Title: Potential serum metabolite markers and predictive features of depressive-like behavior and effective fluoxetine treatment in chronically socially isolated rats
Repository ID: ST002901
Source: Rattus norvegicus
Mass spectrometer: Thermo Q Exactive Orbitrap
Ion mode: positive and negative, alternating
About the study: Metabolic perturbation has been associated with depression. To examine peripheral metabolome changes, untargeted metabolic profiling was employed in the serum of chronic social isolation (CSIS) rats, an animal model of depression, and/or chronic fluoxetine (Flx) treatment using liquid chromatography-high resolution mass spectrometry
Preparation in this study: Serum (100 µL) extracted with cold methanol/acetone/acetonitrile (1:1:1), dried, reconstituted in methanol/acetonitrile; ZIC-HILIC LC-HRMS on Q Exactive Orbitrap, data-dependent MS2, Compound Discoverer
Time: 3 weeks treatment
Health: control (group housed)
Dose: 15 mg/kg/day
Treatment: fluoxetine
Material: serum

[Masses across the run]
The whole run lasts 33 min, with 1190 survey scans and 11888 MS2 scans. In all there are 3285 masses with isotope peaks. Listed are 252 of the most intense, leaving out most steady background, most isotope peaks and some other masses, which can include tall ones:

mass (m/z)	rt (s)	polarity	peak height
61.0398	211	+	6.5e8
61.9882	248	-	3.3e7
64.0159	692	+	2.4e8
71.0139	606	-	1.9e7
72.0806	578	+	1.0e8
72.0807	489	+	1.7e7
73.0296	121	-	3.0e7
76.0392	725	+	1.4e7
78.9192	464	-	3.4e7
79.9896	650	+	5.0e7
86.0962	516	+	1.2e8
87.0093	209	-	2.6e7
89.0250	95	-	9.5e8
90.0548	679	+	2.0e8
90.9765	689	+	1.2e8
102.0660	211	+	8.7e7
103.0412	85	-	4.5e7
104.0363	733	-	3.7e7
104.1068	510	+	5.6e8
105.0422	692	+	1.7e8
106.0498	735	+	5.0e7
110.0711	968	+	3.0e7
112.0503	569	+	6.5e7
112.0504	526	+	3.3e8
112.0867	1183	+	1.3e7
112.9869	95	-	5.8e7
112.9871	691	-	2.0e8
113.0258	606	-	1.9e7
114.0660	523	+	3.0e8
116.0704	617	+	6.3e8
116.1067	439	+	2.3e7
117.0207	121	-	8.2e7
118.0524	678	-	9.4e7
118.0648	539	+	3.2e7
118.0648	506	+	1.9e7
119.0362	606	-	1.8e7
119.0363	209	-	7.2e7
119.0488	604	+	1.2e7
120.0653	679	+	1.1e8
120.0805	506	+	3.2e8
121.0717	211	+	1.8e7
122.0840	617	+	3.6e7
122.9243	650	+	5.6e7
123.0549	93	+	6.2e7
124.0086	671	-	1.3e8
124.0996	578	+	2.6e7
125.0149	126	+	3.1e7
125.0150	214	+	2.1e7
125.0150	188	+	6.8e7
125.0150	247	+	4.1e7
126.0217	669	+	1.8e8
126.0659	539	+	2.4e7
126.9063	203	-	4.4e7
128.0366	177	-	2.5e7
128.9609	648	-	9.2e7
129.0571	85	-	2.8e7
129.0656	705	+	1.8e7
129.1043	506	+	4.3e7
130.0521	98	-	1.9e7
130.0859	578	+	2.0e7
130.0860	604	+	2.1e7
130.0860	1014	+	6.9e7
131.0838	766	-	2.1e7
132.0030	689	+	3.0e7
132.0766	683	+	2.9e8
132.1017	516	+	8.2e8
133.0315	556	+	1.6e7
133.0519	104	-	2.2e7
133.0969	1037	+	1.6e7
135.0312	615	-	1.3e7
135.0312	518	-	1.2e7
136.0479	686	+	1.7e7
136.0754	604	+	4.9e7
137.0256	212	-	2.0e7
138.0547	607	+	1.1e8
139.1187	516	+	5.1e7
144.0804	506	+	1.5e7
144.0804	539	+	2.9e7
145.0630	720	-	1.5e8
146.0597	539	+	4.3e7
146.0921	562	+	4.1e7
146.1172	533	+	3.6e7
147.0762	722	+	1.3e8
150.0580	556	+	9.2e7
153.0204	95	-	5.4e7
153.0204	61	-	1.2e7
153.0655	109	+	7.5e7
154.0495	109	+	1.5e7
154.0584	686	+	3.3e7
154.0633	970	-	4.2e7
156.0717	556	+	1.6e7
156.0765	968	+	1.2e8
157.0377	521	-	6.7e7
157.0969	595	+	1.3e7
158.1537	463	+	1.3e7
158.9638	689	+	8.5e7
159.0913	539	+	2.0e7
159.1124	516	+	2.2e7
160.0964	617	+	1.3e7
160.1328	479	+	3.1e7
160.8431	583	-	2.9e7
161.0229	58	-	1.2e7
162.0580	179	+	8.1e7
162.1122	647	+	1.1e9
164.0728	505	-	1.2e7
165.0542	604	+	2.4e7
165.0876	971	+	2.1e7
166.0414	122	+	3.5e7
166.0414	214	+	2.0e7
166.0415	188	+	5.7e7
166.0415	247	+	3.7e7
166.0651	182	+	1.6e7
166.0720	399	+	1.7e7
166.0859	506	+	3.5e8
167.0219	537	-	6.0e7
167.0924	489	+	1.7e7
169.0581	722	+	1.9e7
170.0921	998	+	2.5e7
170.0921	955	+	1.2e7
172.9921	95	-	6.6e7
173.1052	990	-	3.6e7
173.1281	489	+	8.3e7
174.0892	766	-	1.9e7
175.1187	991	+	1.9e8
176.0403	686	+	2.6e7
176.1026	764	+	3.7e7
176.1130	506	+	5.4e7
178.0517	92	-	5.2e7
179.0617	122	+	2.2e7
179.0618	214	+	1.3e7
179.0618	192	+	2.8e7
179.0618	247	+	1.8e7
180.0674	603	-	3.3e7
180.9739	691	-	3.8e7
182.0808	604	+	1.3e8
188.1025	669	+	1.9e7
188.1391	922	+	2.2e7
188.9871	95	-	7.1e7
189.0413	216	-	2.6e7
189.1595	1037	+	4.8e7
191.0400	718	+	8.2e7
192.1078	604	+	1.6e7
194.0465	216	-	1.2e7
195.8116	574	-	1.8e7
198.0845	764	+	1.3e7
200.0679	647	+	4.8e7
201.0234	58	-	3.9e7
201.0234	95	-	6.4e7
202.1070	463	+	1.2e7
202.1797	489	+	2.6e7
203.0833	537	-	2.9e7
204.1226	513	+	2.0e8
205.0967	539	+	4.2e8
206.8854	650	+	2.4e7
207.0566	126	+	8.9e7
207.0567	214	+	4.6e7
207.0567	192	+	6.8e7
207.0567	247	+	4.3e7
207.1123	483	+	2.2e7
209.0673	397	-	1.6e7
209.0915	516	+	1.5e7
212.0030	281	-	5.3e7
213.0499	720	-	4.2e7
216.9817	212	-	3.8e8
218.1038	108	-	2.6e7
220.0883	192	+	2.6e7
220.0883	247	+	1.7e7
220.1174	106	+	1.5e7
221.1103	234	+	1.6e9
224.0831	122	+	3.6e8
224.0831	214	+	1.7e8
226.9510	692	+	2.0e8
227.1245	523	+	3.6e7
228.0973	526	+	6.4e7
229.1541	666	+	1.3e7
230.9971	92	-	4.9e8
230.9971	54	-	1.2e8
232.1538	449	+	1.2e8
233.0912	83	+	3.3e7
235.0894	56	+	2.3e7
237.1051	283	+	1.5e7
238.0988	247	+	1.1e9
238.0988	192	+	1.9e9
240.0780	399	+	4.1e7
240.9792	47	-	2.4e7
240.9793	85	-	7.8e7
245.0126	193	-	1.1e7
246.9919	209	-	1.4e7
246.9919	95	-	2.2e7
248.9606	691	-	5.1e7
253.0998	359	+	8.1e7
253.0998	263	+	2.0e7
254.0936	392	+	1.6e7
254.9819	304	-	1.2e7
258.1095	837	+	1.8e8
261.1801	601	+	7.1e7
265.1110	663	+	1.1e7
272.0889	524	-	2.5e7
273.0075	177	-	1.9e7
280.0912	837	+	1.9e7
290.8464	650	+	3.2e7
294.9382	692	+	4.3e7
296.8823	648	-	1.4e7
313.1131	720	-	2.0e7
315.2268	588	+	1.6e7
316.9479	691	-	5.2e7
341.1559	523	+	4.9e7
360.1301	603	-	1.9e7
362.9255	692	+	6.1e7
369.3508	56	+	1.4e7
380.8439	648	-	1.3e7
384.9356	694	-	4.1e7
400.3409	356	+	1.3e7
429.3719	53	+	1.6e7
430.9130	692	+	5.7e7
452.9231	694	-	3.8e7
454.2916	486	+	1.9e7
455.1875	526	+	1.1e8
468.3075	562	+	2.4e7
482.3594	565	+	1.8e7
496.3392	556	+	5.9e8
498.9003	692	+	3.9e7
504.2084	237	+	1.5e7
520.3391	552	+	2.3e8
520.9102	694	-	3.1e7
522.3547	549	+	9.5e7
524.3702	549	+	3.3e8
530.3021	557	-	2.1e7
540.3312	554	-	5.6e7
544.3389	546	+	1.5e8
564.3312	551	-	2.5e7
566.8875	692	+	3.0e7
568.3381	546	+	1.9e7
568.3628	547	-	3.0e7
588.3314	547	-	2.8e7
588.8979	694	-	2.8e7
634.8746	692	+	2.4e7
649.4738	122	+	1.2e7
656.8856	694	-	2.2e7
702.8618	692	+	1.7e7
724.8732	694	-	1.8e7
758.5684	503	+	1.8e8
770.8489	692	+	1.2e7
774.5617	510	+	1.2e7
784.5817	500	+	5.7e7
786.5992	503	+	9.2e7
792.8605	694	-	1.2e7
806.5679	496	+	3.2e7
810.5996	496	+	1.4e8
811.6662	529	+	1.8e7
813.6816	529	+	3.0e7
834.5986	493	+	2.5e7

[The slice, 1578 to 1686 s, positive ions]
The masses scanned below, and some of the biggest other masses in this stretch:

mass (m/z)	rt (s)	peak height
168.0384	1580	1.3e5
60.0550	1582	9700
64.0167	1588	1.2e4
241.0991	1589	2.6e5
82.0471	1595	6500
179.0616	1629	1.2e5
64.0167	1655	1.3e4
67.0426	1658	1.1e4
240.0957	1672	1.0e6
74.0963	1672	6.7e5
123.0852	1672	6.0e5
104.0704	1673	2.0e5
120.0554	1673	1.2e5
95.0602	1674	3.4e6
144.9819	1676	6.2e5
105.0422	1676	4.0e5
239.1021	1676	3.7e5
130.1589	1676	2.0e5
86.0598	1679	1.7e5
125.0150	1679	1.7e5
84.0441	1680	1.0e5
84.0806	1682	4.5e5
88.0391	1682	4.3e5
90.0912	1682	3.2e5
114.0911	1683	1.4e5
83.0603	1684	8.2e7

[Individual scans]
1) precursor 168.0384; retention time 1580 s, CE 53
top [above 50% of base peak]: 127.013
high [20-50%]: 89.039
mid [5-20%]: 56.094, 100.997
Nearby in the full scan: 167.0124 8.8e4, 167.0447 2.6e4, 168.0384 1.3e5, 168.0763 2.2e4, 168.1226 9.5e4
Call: The ion is C9H9ClN+. The selected precursor is its M+2 isotope peak. The spectrum may be mixed.

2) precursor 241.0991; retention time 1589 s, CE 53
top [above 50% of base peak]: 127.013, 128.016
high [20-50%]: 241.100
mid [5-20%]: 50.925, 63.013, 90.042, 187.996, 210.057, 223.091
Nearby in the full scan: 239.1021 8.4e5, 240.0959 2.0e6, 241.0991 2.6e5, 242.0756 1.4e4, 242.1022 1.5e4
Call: Mass differences fit H2O to 223.091, CH5N to 210.057. No formula scored well. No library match.

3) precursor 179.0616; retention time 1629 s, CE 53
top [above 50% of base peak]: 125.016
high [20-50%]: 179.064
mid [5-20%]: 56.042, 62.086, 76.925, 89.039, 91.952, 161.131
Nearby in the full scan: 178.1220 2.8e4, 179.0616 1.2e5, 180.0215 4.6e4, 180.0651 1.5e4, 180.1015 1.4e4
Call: The ion is C11H12Cl+. A better scan would help confirm this. Confidence 0.97.
Chance of each structure for C11H13ClO [M+H-H2O]+: 1-(2-chlorophenyl)cyclopentan-1-ol, OC1(c2ccccc2Cl)CCCC1: 0.05; (2-chlorophenyl)-cyclobutylmethanol, OC(c1ccccc1Cl)C1CCC1: 0.04; 1-[(2-chlorophenyl)methyl]cyclobutan-1-ol, OC1(Cc2ccccc2Cl)CCC1: 0.03; (4-chlorophenyl)-cyclobutylmethanol, OC(c1ccc(Cl)cc1)C1CCC1: 0.03; none of these: 0.85
Fragment ions: 89.039 = C7H5+; 125.016 = C7H6Cl+; 179.064 = C11H12Cl+ (precursor)

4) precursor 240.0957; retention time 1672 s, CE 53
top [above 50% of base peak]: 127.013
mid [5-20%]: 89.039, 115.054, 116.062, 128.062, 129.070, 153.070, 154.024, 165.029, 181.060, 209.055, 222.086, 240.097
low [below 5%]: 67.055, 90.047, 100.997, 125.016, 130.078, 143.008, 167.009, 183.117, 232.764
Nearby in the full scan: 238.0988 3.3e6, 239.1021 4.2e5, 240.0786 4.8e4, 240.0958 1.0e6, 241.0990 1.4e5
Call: The ion is C13H17ClNO+. The selected precursor is its M+2 isotope peak.

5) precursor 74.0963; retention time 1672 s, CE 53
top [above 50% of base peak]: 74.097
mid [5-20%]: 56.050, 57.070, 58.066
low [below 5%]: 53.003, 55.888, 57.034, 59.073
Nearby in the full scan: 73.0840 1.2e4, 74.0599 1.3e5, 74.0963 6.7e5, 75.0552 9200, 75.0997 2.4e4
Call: The ion is C4H12N+. Confidence 1.00.
Fragment ions: 57.070 = C4H9+; 58.066 = C3H8N+; 74.097 = C4H12N+ (precursor)

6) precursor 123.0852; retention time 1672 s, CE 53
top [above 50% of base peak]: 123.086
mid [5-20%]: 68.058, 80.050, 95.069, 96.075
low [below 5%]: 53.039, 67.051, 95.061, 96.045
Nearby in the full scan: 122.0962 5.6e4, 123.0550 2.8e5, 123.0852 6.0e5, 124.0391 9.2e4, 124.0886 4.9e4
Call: Mass differences fit HCN to 96.075. No formula scored well. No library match.

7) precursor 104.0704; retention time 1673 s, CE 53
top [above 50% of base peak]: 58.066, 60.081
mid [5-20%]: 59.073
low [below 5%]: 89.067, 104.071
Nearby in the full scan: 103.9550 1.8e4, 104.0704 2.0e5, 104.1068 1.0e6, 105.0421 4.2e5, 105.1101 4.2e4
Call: Ion C4H10NO2+, likely [M+H]+ of C4H9NO2; structure open. Confidence 0.74. The spectrum may be mixed.
Fragment ions: 58.066 = C3H8N+; 60.081 = C3H10N+; 104.071 = C4H10NO2+ (precursor)

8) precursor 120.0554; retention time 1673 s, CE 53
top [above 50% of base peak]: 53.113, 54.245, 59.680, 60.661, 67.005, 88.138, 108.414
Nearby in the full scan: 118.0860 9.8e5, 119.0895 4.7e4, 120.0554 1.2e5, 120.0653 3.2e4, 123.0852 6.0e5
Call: Tentative composition C6H6N3+. A better scan would help confirm this. Much of the strong signal is not assigned to this ion.

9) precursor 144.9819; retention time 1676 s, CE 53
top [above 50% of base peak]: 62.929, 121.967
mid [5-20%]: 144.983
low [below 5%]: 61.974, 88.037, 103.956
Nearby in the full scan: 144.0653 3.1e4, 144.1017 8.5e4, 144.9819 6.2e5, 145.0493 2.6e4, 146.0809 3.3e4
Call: Likely inorganic or metal-containing ion. Confidence 0.80.

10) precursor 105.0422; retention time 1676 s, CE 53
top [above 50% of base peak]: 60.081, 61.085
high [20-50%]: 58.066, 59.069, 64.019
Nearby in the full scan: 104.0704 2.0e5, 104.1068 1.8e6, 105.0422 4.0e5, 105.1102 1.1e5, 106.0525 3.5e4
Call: The ion is C4H6N2Na+. This ion alone may not settle the call. Much of the strong signal is not assigned to this ion.

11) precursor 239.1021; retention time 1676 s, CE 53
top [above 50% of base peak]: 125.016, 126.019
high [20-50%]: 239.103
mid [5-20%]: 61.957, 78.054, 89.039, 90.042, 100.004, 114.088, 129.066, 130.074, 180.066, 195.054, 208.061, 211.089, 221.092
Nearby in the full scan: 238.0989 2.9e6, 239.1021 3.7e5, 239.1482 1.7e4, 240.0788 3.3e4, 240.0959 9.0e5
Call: The ion is C13H17ClNO+. The selected precursor is its M+1 isotope peak.

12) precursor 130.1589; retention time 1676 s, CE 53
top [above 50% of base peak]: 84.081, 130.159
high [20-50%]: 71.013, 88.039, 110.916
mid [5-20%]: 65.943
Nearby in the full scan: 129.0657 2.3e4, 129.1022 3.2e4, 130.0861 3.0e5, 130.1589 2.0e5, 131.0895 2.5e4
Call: Tentative composition C8H20N+. Much of the strong signal is not assigned to this ion. The spectrum may be mixed.

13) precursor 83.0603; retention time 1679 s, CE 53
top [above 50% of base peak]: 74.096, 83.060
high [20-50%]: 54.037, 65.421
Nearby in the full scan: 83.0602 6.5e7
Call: The ion is C4H7N2+. A better scan would help confirm this. Much of the strong signal is not assigned to this ion.

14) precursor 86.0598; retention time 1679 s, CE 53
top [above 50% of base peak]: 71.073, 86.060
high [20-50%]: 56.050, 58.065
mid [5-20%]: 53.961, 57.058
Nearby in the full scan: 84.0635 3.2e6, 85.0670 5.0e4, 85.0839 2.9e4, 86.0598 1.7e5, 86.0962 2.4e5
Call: Ion C4H8NO+, likely [M+H]+ of C4H7NO; structure open. The spectrum may be mixed.

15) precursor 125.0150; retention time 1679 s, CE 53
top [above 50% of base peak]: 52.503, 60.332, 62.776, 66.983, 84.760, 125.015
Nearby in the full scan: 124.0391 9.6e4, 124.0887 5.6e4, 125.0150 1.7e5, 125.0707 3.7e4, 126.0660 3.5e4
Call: The ion is C7H6Cl+. May be an in-source fragment. Much of the strong signal is not assigned to this ion.

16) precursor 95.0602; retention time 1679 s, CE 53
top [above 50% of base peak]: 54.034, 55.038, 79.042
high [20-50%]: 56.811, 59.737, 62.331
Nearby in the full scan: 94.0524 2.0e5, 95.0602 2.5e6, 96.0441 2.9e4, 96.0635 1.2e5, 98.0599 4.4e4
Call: The ion is C5H7N2+. Much of the strong signal is not assigned to this ion.

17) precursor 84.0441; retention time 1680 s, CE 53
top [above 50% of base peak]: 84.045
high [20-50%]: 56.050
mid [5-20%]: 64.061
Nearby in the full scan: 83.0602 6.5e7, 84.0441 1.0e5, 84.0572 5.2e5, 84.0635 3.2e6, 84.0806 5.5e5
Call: Ion C4H6NO+, likely [M+H]+ of C4H5NO; structure open. Confidence 0.80. The spectrum may be mixed.
Fragment ions: 56.050 = C3H6N+; 84.045 = C4H6NO+ (precursor)

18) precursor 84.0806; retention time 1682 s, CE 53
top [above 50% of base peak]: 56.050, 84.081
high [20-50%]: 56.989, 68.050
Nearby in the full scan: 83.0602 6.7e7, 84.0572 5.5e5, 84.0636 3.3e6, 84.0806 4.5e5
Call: Ion C5H10N+, likely [M+H]+ of C5H9N; structure open. Confidence 0.71. The spectrum may be mixed.
Chance of each structure for C5H9N [M+H]+: Pentanenitrile, CCCCC#N: 0.37; 1,2,3,6-Tetrahydropyridine, C1=CCNCC1: 0.08; 2-Methylbutyronitrile, CCC(C)C#N: 0.05; none of these: 0.50
Fragment ions: 56.050 = C3H6N+; 68.050 = C4H6N+; 84.081 = C5H10N+ (precursor)

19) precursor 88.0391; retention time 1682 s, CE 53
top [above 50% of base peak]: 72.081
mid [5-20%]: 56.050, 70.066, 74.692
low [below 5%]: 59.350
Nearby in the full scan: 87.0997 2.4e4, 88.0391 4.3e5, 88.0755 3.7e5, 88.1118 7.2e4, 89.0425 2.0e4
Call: Tentative composition C3H6NO2+. Much of the strong signal is not assigned to this ion. The spectrum may be mixed.

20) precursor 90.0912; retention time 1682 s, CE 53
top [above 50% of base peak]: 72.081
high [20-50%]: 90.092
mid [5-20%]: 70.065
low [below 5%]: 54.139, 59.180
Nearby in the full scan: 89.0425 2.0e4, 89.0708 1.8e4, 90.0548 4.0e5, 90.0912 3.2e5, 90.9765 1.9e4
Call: [M+H]+ of C4H11NO; a weak lead is Dimethylethanolamine, CN(C)CCO or something close to it. Confidence 0.52. The spectrum may be mixed.
Chance of each structure for C4H11NO [M+H]+: Dimethylethanolamine, CN(C)CCO: 0.45; none of these: 0.55
Fragment ions: 72.081 = C4H10N+; 90.092 = C4H12NO+ (precursor)

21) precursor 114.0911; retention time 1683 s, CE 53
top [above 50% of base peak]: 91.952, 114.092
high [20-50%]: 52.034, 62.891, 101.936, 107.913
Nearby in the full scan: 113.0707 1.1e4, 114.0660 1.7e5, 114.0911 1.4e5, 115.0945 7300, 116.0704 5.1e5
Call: The ion is C6H12NO+. The spectrum may be mixed.

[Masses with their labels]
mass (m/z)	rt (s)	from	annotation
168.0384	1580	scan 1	perhaps an isotope peak of C9H9ClN+
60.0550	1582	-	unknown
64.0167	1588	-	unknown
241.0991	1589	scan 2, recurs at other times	unknown (perhaps background, or a peak's tail)
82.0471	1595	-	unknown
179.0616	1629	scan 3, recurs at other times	probably C11H12Cl+ (perhaps background, or a peak's tail)
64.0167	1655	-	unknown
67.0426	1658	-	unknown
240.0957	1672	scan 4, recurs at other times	perhaps an isotope peak of C13H17ClNO+ (perhaps background, or a peak's tail)
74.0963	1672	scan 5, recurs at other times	C4H12N+ (perhaps background, or a peak's tail)
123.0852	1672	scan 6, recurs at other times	unknown (perhaps background, or a peak's tail)
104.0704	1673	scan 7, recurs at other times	probably C4H9NO2 [M+H]+ (the spectrum may be mixed) (perhaps background, or a peak's tail)
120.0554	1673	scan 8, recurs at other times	tentatively C6H6N3+ (the spectrum may be mixed) (perhaps background, or a peak's tail)
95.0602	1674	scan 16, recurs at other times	probably C5H7N2+ (the spectrum may be mixed) (perhaps background, or a peak's tail)
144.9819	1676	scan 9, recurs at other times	probably an inorganic or metal-containing ion (perhaps background, or a peak's tail)
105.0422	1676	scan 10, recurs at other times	probably C4H6N2Na+ (the spectrum may be mixed) (perhaps background, or a peak's tail)
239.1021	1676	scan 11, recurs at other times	perhaps an isotope peak of C13H17ClNO+ (perhaps background, or a peak's tail)
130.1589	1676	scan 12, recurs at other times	tentatively C8H20N+ (the spectrum may be mixed) (perhaps background, or a peak's tail)
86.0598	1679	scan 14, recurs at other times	probably C4H7NO [M+H]+ (the spectrum may be mixed) (perhaps background, or a peak's tail)
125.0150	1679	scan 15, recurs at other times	probably C7H6Cl+ (the spectrum may be mixed) (perhaps background, or a peak's tail)
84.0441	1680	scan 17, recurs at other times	probably C4H5NO [M+H]+ (the spectrum may be mixed) (perhaps background, or a peak's tail)
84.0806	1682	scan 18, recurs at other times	probably C5H9N [M+H]+ (the spectrum may be mixed) (perhaps background, or a peak's tail)
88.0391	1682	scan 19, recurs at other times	tentatively C3H6NO2+ (the spectrum may be mixed) (perhaps background, or a peak's tail)
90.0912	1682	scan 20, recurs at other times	tentatively Dimethylethanolamine or an isomer, C4H11NO [M+H]+ (the spectrum may be mixed) (perhaps background, or a peak's tail)
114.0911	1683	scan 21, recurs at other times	probably C6H12NO+ (the spectrum may be mixed) (perhaps background, or a peak's tail)
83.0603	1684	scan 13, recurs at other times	probably C4H7N2+ (the spectrum may be mixed) (perhaps background, or a peak's tail)